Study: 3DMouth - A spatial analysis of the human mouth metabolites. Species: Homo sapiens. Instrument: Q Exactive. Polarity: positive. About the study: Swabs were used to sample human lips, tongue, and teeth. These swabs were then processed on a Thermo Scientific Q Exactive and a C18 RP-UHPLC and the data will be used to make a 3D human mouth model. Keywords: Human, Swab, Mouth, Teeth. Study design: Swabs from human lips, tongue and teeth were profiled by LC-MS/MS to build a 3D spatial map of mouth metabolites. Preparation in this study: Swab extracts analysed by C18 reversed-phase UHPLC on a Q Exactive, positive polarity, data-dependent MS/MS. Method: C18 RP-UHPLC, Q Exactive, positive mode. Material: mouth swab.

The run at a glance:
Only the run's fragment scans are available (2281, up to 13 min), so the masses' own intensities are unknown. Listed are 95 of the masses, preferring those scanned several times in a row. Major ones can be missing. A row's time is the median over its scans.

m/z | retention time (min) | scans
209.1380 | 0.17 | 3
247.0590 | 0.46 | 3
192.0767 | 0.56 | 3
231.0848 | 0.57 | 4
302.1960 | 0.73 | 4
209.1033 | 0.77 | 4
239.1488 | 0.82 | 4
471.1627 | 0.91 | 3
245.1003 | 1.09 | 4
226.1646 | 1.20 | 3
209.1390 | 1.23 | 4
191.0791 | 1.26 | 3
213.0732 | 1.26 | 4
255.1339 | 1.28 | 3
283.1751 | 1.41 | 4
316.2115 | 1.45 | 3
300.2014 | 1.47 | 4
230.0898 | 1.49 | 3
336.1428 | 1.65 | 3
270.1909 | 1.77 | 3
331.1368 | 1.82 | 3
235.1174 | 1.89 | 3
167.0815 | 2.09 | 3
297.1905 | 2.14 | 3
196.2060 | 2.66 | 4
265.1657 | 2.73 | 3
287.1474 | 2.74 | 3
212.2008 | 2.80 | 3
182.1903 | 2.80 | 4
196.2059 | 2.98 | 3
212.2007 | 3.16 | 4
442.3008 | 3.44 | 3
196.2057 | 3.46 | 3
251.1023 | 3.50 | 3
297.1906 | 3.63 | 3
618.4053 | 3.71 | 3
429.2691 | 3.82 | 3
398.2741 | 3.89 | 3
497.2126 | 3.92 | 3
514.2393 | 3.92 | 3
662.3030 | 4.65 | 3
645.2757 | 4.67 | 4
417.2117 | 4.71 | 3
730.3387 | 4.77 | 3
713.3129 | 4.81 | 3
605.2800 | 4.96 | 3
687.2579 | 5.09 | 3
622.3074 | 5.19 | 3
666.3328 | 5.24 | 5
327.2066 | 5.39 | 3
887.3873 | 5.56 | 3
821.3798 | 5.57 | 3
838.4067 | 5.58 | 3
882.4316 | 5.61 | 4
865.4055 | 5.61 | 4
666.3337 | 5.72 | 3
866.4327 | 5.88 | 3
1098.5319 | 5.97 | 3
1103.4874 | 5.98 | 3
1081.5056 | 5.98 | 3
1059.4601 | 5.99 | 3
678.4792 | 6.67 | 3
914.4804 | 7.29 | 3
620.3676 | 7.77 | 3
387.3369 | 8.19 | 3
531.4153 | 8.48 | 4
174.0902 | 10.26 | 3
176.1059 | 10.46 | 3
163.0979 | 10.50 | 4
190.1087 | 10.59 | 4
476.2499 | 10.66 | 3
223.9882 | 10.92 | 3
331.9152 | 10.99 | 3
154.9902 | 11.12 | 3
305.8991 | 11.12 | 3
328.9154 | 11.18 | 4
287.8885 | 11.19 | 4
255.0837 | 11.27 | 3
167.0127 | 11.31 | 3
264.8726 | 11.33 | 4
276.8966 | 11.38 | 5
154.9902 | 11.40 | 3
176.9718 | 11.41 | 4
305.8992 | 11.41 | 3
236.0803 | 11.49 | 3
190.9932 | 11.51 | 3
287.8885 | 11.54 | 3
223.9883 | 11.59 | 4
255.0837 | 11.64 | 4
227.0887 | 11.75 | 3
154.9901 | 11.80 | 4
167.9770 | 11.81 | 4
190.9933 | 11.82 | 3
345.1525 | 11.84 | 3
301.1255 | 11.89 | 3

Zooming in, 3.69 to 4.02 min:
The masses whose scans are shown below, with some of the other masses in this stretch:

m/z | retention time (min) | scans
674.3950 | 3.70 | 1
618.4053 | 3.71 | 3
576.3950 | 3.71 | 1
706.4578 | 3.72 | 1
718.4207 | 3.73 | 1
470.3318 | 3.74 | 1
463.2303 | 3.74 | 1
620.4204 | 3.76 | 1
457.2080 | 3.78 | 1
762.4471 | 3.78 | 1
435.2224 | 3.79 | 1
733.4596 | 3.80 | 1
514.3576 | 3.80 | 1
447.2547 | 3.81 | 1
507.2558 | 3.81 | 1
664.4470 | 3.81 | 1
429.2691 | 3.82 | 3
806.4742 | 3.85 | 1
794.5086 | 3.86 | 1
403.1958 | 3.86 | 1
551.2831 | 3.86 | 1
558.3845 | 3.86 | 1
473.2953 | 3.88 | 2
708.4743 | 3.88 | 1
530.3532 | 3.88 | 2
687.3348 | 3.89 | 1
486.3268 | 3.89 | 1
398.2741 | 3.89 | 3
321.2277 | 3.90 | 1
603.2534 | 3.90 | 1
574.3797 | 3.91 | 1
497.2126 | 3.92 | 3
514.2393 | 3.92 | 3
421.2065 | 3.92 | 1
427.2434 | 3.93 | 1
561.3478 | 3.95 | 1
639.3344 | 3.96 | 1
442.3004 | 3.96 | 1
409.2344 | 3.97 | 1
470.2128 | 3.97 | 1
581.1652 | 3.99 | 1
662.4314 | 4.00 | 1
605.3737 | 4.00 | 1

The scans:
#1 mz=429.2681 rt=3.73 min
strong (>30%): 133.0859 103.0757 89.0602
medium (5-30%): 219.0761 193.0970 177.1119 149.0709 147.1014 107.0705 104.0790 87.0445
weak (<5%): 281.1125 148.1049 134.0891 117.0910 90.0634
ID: Likely nonaethylene glycol monomethyl ether, COCCOCCOCCOCCOCCOCCOCCOCCOCCO (C19H40O10, [M+H]+). Class: Organooxygen compounds.
Candidates for C19H40O10 [M+H]+, with the chance of each: 76% nonaethylene glycol monomethyl ether, COCCOCCOCCOCCOCCOCCOCCOCCOCCO; 24% other
Fragment ions: 177.1119 C8H17O4+; 147.1014 C7H15O3+; 107.0705 C4H11O3+; 103.0757 C5H11O2+; 89.0602 C4H9O2+; 87.0445 C4H7O2+

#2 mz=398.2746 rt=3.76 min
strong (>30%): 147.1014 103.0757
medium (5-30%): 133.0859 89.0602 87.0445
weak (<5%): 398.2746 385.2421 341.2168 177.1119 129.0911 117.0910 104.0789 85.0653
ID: [M+NH4]+ of C18H36O8; best candidate, uncertain: C=CCOCCOCCOCCOCCOCCOCCOCCOC. Class: Organooxygen compounds.
Candidates for C18H36O8 [M+NH4]+, with the chance of each: 68% C=CCOCCOCCOCCOCCOCCOCCOCCOC; 32% other
Fragment ions: 398.2746 precursor; 177.1119 C8H17O4+; 147.1014 C7H15O3+; 103.0757 C5H11O2+; 89.0602 C4H9O2+; 87.0445 C4H7O2+

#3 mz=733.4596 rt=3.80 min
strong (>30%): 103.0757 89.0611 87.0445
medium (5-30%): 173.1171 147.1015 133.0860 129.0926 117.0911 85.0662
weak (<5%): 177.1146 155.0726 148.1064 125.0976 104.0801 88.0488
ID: Tentative composition C34H69O16+.
Candidates for C34H68O16 [M+H]+, with the chance of each: 31% C=CCOCCOCCOCCOCCOCCOCCOCCOCCOCCOCCOCCOCCOCCOCCOCCOC; 3% COCCOCCOCCOCCOCCOCCOCCOCCOCCOCCOCCOCCOCCOCCOC1CCCCO1 (in silico); 66% other
Fragment ions: 173.1171 C9H17O3+; 147.1015 C7H15O3+; 117.0911 C6H13O2+; 103.0757 C5H11O2+; 89.0611 C4H9O2+; 87.0445 C4H7O2+; 85.0662 C5H9O+

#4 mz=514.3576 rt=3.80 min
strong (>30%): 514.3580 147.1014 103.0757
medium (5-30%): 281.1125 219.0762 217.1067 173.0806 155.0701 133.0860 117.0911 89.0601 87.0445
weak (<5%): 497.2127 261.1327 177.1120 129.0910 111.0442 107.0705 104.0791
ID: Fragments with one fitting formula: 89.0601 C4H9O2+, 87.0445 C4H7O2+.

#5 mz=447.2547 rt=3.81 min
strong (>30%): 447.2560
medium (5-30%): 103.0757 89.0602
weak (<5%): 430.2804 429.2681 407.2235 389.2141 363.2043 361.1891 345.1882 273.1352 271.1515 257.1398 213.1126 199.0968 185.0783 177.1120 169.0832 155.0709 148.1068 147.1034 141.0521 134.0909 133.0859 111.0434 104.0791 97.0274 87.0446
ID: Ion C20H40NaO9+, likely [M+Na]+ of C20H40O9; structure open.
Fragment ions: 447.2560 precursor; 407.2235 C17H36NaO9+; 389.2141 C17H34NaO8+; 363.2043 C17H31O8+; 345.1882 C15H30NaO7+; 271.1515 C12H24NaO5+; 213.1126 C11H17O4+; 199.0968 C10H15O4+; 185.0783 C7H14NaO4+; 177.1120 C8H17O4+; 169.0832 C7H14NaO3+; 141.0521 C5H10NaO3+; 111.0434 C6H7O2+; 103.0757 C5H11O2+; 89.0602 C4H9O2+; 87.0446 C4H7O2+

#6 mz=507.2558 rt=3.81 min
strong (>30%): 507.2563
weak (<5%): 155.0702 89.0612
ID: Ion C22H44KO10+, likely [M+K]+ of C22H44O10; structure open. Another ion of the same compound would help confirm this.
Fragment ions: 507.2563 precursor; 89.0612 C4H9O2+

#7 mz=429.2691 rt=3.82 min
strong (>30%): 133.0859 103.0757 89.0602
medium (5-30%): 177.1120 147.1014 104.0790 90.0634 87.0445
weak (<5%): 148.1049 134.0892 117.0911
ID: Likely nonaethylene glycol monomethyl ether, COCCOCCOCCOCCOCCOCCOCCOCCOCCO (C19H40O10, [M+H]+). Class: Organooxygen compounds.
Candidates for C19H40O10 [M+H]+, with the chance of each: 76% nonaethylene glycol monomethyl ether, COCCOCCOCCOCCOCCOCCOCCOCCOCCO; 24% other
Fragment ions: 177.1120 C8H17O4+; 147.1014 C7H15O3+; 103.0757 C5H11O2+; 89.0602 C4H9O2+; 87.0445 C4H7O2+

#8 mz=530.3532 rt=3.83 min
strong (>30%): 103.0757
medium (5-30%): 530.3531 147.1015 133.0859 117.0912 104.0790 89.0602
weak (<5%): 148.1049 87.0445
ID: [M+NH4]+ of C24H48O11; best candidate, uncertain: C=CCOCCOCCOCCOCCOCCOCCOCCOCCOCCOCCOC. Class: Organooxygen compounds.
Candidates for C24H48O11 [M+NH4]+, with the chance of each: 55% C=CCOCCOCCOCCOCCOCCOCCOCCOCCOCCOCCOC; 3% C=COCCCOCCOCCOCCOCCOCCOCCOCCOCCOCCOC; 42% other
Fragment ions: 530.3531 precursor; 147.1015 C7H15O3+; 117.0912 C6H13O2+; 103.0757 C5H11O2+; 89.0602 C4H9O2+; 87.0445 C4H7O2+

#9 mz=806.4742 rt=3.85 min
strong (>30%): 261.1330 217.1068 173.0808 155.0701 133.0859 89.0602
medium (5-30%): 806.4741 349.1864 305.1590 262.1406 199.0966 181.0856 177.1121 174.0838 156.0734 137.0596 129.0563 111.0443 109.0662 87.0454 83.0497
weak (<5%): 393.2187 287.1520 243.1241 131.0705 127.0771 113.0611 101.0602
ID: Tentative composition C36H72NO18+.
Candidates for C36H68O18 [M+NH4]+, with the chance of each: 23% CC(C)(C)OC(=O)COCCOCCOCCOCCOCCOCCOCCOCCOCCOCCOCCOCCOC(=O)CCCCC(=O)O; 77% other
Fragment ions: 806.4741 precursor; 349.1864 C16H29O8+; 305.1590 C14H25O7+; 261.1330 C12H21O6+; 243.1241 C12H19O5+; 217.1068 C10H17O5+; 199.0966 C10H15O4+; 181.0856 C10H13O3+; 177.1121 C8H17O4+; 173.0808 C8H13O4+; 137.0596 C8H9O2+; 131.0705 C6H11O3+; 111.0443 C6H7O2+; 109.0662 C7H9O+; 101.0602 C5H9O2+; 89.0602 C4H9O2+; 87.0454 C4H7O2+; 83.0497 C5H7O+

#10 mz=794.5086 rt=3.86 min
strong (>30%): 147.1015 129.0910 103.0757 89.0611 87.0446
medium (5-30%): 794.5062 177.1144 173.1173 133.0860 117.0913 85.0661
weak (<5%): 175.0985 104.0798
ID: Tentative composition C36H76NO17+.
Candidates for C36H72O17 [M+NH4]+, with the chance of each: 39% C=CCOCCOCCOCCOCCOCCOCCOCCOCCOCCOCCOCCOCCOCCOCCOCCOCCOC; 6% C=COCCCOCCOCCOCCOCCOCCOCCOCCOCCOCCOCCOCCOCCOCCOCCOCCOC; 55% other
Fragment ions: 794.5062 precursor; 173.1173 C9H17O3+; 147.1015 C7H15O3+; 129.0910 C7H13O2+; 117.0913 C6H13O2+; 103.0757 C5H11O2+; 89.0611 C4H9O2+; 87.0446 C4H7O2+; 85.0661 C5H9O+

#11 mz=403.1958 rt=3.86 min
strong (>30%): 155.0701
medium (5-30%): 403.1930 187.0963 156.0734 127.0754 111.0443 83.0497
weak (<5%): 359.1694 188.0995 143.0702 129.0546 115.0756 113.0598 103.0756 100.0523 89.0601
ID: Tentative composition C19H31O9+. Another ion of the same compound would help confirm this.
Fragment ions: 403.1930 precursor; 187.0963 C9H15O4+; 129.0546 C6H9O3+; 127.0754 C7H11O2+; 111.0443 C6H7O2+; 83.0497 C5H7O+

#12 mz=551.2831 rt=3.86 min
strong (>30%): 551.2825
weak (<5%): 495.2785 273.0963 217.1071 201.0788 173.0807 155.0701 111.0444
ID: Comes out with scan 8, and together they fit one molecule, C24H48O11, as [M+NH4]+ there and [M+K]+ here. The ion is then C24H48KO11+.
Fragment ions: 551.2825 precursor; 273.0963 C12H17O7+; 217.1071 C10H17O5+; 173.0807 C8H13O4+; 111.0444 C6H7O2+

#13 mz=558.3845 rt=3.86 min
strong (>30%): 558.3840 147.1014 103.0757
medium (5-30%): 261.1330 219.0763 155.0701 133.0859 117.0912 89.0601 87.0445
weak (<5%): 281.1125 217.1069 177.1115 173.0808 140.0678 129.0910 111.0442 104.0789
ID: Ion C26H56NO11+, likely [M+NH4]+ of C26H52O11; structure open.
Candidates, with the chance of each: 8% COCCOCCOCCOCCOCCOCCOCCOCCOCCCCC(=O)OC(C)(C)C as [M+NH4]+ (in silico); 7% CCCNCCOCCOCCOCCOCCOCCOCCOCCOCCOCCOCCOC as [M+H]+; 3% COCCOCCOCCOCCOCCOCCOCCOCCOC(C)C(=O)OC(C)CC(C)C as [M+NH4]+; 82% other
Fragment ions: 558.3840 precursor; 261.1330 C12H21O6+; 217.1069 C10H17O5+; 173.0808 C8H13O4+; 147.1014 C7H15O3+; 117.0912 C6H13O2+; 103.0757 C5H11O2+; 89.0601 C4H9O2+; 87.0445 C4H7O2+

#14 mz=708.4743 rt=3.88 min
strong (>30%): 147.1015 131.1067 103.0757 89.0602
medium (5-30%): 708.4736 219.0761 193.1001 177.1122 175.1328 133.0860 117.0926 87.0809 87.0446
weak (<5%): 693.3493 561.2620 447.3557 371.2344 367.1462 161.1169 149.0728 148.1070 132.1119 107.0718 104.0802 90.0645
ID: Ion C32H70NO15+, likely [M+NH4]+ of C32H66O15; structure open. Class: Organooxygen compounds.
Fragment ions: 708.4736 precursor; 193.1001 C15H13+; 177.1122 C8H17O4+; 175.1328 C9H19O3+; 147.1015 C7H15O3+; 131.1067 C7H15O2+; 103.0757 C5H11O2+; 89.0602 C4H9O2+; 87.0809 C5H11O+; 87.0446 C4H7O2+

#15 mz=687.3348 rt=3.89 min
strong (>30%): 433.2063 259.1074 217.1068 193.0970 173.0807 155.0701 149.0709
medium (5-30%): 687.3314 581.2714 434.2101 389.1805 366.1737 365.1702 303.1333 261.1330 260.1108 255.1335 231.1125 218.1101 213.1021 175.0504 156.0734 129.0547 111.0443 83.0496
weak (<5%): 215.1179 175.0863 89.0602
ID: Tentative composition C32H51N2O14+.
Fragment ions: 687.3314 precursor; 581.2714 C28H41N2O11+; 365.1702 C18H25N2O6+; 303.1333 C16H19N2O4+; 261.1330 C12H21O6+; 259.1074 C14H15N2O3+; 255.1335 C12H19N2O4+; 231.1125 C13H15N2O2+; 217.1068 C10H17O5+; 215.1179 C13H15N2O+; 213.1021 C13H13N2O+; 193.0970 C10H13N2O2+; 175.0504 C9H7N2O2+; 173.0807 C8H13O4+; 149.0709 C8H9N2O+; 129.0547 C6H9O3+; 111.0443 C6H7O2+; 89.0602 C4H9O2+; 83.0496 C5H7O+

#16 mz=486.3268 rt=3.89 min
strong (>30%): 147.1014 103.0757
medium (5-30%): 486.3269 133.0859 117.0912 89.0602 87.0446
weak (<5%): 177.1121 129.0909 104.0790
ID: Appears at about the same time as scan 6, and together they fit one molecule, C22H44O10, as [M+K]+ there and [M+NH4]+ here. [M+NH4]+ of C22H44O10; best candidate, uncertain: C=CCOCCOCCOCCOCCOCCOCCOCCOCCOCCOC. Class: Organooxygen compounds.
Candidates for C22H44O10 [M+NH4]+, with the chance of each: 60% C=CCOCCOCCOCCOCCOCCOCCOCCOCCOCCOC; 40% other
Fragment ions: 486.3269 precursor; 147.1014 C7H15O3+; 117.0912 C6H13O2+; 103.0757 C5H11O2+; 89.0602 C4H9O2+; 87.0446 C4H7O2+

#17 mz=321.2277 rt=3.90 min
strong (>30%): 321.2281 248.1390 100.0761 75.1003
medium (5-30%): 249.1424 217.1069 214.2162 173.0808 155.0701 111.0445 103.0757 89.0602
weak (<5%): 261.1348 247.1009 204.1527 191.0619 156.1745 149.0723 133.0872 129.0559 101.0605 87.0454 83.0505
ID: [M+H]+ of C17H28N4O2; a weak lead is CCN(CC)C(=O)Nc1ccc(C)c(NC(=O)N(CC)CC)c1 or something close to it.
Candidates for C17H28N4O2 [M+H]+, with the chance of each: 31% CCN(CC)C(=O)Nc1ccc(C)c(NC(=O)N(CC)CC)c1; 4% CCN(CC)C(=O)Nc1cccc(NC(=O)N(CC)CC)c1C; 65% other
Fragment ions: 321.2281 precursor; 248.1390 C13H18N3O2+; 156.1745 C10H22N+; 111.0445 C6H7O2+; 103.0757 C5H11O2+; 100.0761 C5H10NO+; 87.0454 C4H7O2+

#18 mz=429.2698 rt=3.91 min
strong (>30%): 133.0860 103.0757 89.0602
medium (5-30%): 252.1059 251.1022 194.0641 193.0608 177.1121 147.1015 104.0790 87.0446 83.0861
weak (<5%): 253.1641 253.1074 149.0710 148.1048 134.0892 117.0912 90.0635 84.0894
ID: Likely nonaethylene glycol monomethyl ether, COCCOCCOCCOCCOCCOCCOCCOCCOCCO (C19H40O10, [M+H]+). Class: Organooxygen compounds.
Candidates for C19H40O10 [M+H]+, with the chance of each: 76% nonaethylene glycol monomethyl ether, COCCOCCOCCOCCOCCOCCOCCOCCOCCO; 24% other
Fragment ions: 177.1121 C8H17O4+; 147.1015 C7H15O3+; 117.0912 C6H13O2+; 103.0757 C5H11O2+; 89.0602 C4H9O2+; 87.0446 C4H7O2+; 83.0861 C6H11+

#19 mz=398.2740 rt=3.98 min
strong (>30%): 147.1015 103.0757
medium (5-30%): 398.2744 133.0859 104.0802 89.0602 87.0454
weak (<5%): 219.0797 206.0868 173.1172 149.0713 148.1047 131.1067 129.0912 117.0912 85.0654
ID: [M+NH4]+ of C18H36O8; best candidate, uncertain: C=CCOCCOCCOCCOCCOCCOCCOCCOC. Class: Organooxygen compounds.
Candidates for C18H36O8 [M+NH4]+, with the chance of each: 68% C=CCOCCOCCOCCOCCOCCOCCOCCOC; 32% other
Fragment ions: 398.2744 precursor; 147.1015 C7H15O3+; 129.0912 C7H13O2+; 103.0757 C5H11O2+; 89.0602 C4H9O2+; 87.0454 C4H7O2+

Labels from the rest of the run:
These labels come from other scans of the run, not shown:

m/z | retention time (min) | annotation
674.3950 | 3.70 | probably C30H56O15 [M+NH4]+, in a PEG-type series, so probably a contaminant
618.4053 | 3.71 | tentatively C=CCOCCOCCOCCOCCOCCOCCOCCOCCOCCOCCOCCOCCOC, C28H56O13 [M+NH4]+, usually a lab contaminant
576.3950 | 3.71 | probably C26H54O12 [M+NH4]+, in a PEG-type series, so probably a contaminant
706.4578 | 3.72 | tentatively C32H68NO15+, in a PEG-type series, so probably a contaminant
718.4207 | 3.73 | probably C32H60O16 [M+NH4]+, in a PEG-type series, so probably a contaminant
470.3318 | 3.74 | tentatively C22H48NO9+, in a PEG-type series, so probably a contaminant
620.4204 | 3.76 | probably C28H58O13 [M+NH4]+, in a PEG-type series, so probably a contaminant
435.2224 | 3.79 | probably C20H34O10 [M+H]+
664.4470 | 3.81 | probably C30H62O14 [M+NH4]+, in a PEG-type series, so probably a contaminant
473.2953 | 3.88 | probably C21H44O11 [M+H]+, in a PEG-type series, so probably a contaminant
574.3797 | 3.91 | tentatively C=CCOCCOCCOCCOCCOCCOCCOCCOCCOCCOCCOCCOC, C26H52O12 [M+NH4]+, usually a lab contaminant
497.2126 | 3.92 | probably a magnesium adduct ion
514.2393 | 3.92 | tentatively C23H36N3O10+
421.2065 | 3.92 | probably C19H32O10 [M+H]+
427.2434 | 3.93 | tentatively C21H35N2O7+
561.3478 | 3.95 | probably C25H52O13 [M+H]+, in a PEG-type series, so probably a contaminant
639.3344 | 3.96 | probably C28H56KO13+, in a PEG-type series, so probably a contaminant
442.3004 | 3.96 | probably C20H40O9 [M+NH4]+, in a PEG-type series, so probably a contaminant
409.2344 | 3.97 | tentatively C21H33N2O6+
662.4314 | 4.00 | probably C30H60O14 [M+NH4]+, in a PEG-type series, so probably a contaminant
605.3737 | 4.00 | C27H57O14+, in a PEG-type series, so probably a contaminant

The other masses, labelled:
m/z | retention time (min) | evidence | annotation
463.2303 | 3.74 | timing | probably [M+K]+ of the molecule that gives 447.2547 (C20H40O9)
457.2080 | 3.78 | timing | probably [M+Na]+ of the molecule that gives 435.2224 (C20H34O10)
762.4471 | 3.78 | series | probably a PEG-type polymer or detergent, one of a series with steps of C2H4O
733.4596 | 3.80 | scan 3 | tentatively C34H69O16+, in a PEG-type series, so probably a contaminant
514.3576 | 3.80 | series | probably a PEG-type polymer or detergent, one of a series with steps of C2H4O
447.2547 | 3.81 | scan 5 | probably C20H40O9 [M+Na]+
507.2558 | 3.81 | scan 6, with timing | probably [M+K]+ of the molecule that gives 486.3268 (tentatively C=CCOCCOCCOCCOCCOCCOCCOCCOCCOCCOC), usually a lab contaminant
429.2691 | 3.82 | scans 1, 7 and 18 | likely nonaethylene glycol monomethyl ether, C19H40O10 [M+H]+, usually a lab contaminant
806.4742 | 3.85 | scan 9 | tentatively C36H72NO18+, in a PEG-type series, so probably a contaminant
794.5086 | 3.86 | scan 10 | tentatively C36H76NO17+, in a PEG-type series, so probably a contaminant
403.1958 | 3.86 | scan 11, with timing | probably [M+H-H2O]+ of the molecule that gives 421.2065 (C19H32O10)
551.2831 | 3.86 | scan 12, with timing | probably [M+K]+ of the molecule that gives 530.3532 (tentatively C=CCOCCOCCOCCOCCOCCOCCOCCOCCOCCOCCOC), usually a lab contaminant
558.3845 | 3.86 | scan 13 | probably C26H52O11 [M+NH4]+, in a PEG-type series, so probably a contaminant
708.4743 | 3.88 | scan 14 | probably C32H66O15 [M+NH4]+, in a PEG-type series, so probably a contaminant
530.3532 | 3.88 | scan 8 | tentatively C=CCOCCOCCOCCOCCOCCOCCOCCOCCOCCOCCOC, C24H48O11 [M+NH4]+, usually a lab contaminant
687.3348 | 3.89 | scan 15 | tentatively C32H51N2O14+
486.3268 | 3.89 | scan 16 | tentatively C=CCOCCOCCOCCOCCOCCOCCOCCOCCOCCOC, C22H44O10 [M+NH4]+, usually a lab contaminant
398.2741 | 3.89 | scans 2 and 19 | tentatively C=CCOCCOCCOCCOCCOCCOCCOCCOC, C18H36O8 [M+NH4]+, usually a lab contaminant
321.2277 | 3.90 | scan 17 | tentatively CCN(CC)C(=O)Nc1ccc(C)c(NC(=O)N(CC)CC)c1 or an isomer, C17H28N4O2 [M+H]+
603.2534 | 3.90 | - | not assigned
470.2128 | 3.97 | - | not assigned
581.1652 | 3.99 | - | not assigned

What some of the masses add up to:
- At 3.79 min, 2 masses probably come from one molecule, C20H34O10: 435.2224 [M+H]+ and 457.2080 [M+Na]+.
- At 3.81 min, 2 masses probably come from one molecule, C20H40O9: 447.2547 [M+Na]+ and 463.2303 [M+K]+.
- At 3.88 min, 2 masses probably come from one molecule, tentatively C=CCOCCOCCOCCOCCOCCOCCOCCOCCOCCOCCOC (C24H48O11), usually a lab contaminant: 530.3532 [M+NH4]+ and 551.2831 [M+K]+.
- At 3.89 min, 2 masses probably come from one molecule, tentatively C=CCOCCOCCOCCOCCOCCOCCOCCOCCOCCOC (C22H44O10), usually a lab contaminant: 486.3268 [M+NH4]+ and 507.2558 [M+K]+.
- At 3.92 min, 2 masses probably come from one molecule, C19H32O10: 421.2065 [M+H]+ and 403.1958 [M+H-H2O]+.